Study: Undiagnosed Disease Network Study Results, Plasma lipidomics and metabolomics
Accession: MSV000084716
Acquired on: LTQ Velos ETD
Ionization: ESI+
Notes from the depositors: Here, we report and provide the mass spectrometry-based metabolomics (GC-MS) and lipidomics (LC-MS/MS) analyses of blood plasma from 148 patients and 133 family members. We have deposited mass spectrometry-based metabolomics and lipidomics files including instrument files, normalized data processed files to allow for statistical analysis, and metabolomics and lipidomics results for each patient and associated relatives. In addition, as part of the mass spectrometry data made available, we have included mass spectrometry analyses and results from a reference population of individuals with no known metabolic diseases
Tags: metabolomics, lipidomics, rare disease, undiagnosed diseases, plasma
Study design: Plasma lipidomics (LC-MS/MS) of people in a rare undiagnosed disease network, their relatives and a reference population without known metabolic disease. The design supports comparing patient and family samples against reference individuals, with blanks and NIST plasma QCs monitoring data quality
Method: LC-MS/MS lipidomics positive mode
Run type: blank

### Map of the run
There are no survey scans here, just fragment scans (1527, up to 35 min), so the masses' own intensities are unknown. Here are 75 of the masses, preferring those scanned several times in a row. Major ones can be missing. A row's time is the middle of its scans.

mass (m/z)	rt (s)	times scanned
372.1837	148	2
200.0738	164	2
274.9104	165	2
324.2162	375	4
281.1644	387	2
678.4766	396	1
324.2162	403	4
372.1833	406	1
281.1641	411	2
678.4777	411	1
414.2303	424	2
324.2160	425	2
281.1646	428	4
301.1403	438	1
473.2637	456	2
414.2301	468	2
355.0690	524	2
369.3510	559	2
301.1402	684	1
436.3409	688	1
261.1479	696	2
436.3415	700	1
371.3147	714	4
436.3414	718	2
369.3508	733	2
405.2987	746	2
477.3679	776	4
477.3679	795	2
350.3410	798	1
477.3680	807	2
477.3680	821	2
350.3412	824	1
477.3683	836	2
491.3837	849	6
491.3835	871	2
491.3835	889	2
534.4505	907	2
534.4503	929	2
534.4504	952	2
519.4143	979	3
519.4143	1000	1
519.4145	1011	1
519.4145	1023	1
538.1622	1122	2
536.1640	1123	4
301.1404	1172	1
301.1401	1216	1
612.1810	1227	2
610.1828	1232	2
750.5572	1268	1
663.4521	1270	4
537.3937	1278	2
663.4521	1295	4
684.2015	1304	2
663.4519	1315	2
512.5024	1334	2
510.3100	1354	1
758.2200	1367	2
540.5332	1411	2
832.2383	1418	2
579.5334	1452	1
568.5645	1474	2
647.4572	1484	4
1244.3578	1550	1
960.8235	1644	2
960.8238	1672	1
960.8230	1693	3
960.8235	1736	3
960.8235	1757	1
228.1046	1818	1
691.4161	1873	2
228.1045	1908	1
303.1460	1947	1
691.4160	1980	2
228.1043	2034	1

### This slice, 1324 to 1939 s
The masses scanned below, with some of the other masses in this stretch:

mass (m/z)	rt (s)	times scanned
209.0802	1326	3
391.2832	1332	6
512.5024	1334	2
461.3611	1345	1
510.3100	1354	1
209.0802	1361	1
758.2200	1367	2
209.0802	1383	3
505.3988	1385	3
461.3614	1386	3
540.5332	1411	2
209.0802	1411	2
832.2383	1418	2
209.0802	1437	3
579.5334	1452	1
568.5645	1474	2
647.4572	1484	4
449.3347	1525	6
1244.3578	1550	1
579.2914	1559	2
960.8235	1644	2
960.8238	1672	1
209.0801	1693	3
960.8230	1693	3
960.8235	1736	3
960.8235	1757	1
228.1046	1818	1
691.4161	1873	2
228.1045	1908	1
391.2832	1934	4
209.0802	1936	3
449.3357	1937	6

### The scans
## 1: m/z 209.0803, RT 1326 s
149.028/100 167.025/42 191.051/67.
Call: Tentative composition C11H13O4+. This scan alone may not settle the call. Much of the strong signal is not assigned to this ion.

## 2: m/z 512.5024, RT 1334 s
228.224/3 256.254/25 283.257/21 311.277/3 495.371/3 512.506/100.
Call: Composition C32H66NO3+; not identified further. This scan alone may not settle the call.

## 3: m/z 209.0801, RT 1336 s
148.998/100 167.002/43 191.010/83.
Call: Tentative composition C11H13O4+. This scan alone may not settle the call. Much of the strong signal is not assigned to this ion.

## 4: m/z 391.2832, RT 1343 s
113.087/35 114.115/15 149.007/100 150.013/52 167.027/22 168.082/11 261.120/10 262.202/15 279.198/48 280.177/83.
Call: Tentative composition C24H39O4+. This scan alone may not settle the call. Much of the strong signal is not assigned to this ion.

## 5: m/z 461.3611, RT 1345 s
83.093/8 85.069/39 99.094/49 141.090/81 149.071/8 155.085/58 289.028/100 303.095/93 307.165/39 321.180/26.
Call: Tentative composition C29H49O4+. This scan alone may not settle the call. Much of the strong signal is not assigned to this ion.

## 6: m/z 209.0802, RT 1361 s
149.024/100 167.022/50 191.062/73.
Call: Tentative composition C11H13O4+. Much of the strong signal is not assigned to this ion.

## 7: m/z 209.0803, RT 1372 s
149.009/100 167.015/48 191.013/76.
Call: Tentative composition C11H13O4+. This scan alone may not settle the call. Much of the strong signal is not assigned to this ion.

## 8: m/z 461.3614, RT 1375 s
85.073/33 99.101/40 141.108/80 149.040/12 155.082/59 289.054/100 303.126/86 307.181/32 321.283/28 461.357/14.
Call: Tentative composition C29H49O4+. This scan alone may not settle the call. Much of the strong signal is not assigned to this ion.

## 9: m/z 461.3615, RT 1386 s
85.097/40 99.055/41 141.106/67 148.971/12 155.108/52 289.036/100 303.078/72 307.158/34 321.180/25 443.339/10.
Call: Tentative composition C29H49O4+. This scan alone may not settle the call. Much of the strong signal is not assigned to this ion.

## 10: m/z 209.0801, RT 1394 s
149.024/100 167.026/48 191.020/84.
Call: Likely formula C11H12O4 ([M+H]+, ion C11H13O4+). Much of the strong signal is not assigned to this ion.

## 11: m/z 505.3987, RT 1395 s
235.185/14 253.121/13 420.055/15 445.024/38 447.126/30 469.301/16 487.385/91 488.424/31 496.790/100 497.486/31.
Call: Tentative composition C30H53N2O4+.

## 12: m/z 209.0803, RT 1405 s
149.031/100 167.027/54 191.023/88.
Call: Tentative composition C11H13O4+. This scan alone may not settle the call. Much of the strong signal is not assigned to this ion.

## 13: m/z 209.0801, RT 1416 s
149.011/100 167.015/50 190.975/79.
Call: Tentative composition C11H13O4+. This scan alone may not settle the call. Much of the strong signal is not assigned to this ion.

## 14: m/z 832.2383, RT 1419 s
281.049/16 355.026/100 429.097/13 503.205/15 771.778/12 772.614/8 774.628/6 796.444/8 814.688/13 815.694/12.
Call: Likely siloxane background ion. This scan alone may not settle the call. (p = 0.93)

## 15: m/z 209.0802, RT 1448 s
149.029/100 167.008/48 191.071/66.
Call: Tentative composition C11H13O4+. This scan alone may not settle the call. Much of the strong signal is not assigned to this ion.

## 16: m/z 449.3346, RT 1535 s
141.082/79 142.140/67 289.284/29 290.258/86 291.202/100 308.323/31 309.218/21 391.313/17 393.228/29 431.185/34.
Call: Tentative composition C26H45N2O4+. This scan alone may not settle the call. Much of the strong signal is not assigned to this ion.

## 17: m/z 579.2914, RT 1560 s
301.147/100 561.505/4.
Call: Tentative composition C32H44NaO8+. This ion alone may not settle the call. Much of the strong signal is not assigned to this ion.

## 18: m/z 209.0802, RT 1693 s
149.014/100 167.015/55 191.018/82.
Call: Reads as calcium adduct ion (CaC5H17N2O4+). This scan alone may not settle the call. (p = 0.57)

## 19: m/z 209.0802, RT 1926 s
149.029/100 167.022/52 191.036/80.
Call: Tentative composition C11H13O4+. This scan alone may not settle the call. Much of the strong signal is not assigned to this ion.

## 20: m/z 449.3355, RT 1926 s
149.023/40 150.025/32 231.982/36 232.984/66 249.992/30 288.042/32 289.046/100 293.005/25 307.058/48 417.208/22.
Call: Tentative composition C26H45N2O4+. This scan alone may not settle the call.

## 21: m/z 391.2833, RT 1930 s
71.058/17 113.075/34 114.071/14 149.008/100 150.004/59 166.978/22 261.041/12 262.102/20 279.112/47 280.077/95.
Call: Tentative composition C24H39O4+. This scan alone may not settle the call. Much of the strong signal is not assigned to this ion.

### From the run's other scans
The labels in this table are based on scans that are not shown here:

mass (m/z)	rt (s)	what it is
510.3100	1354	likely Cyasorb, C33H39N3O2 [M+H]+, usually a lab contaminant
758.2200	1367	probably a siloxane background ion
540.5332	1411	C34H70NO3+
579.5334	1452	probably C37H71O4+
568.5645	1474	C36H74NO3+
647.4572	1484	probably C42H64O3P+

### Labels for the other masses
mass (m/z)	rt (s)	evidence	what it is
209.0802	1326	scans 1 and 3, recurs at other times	tentatively C11H13O4+ (the spectrum may be mixed) (perhaps background, or a peak's tail)
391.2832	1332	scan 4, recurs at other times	tentatively C24H39O4+ (the spectrum may be mixed) (perhaps background, or a peak's tail)
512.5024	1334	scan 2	probably C32H66NO3+
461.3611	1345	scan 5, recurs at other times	tentatively C29H49O4+ (the spectrum may be mixed) (perhaps background, or a peak's tail)
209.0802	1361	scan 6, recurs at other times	tentatively C11H13O4+ (the spectrum may be mixed) (perhaps background, or a peak's tail)
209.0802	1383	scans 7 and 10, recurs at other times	probably C11H12O4 [M+H]+ (the spectrum may be mixed) (perhaps background, or a peak's tail)
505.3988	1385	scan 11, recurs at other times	tentatively C30H53N2O4+ (perhaps background, or a peak's tail)
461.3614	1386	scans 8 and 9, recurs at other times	tentatively C29H49O4+ (the spectrum may be mixed) (perhaps background, or a peak's tail)
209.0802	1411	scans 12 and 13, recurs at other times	tentatively C11H13O4+ (the spectrum may be mixed) (perhaps background, or a peak's tail)
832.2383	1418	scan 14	probably a siloxane background ion
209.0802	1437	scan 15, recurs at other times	tentatively C11H13O4+ (the spectrum may be mixed) (perhaps background, or a peak's tail)
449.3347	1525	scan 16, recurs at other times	tentatively C26H45N2O4+ (the spectrum may be mixed) (perhaps background, or a peak's tail)
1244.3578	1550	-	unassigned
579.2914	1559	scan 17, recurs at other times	tentatively C32H44NaO8+ (the spectrum may be mixed) (perhaps background, or a peak's tail)
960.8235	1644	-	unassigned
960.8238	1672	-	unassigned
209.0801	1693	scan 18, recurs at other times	probably a calcium adduct ion (perhaps background, or a peak's tail)
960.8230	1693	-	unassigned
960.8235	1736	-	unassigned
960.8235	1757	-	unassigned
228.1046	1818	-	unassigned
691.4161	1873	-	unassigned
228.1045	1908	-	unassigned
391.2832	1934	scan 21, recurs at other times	tentatively C24H39O4+ (the spectrum may be mixed) (perhaps background, or a peak's tail)
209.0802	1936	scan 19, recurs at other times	tentatively C11H13O4+ (the spectrum may be mixed) (perhaps background, or a peak's tail)
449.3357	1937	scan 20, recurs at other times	tentatively C26H45N2O4+ (perhaps background, or a peak's tail)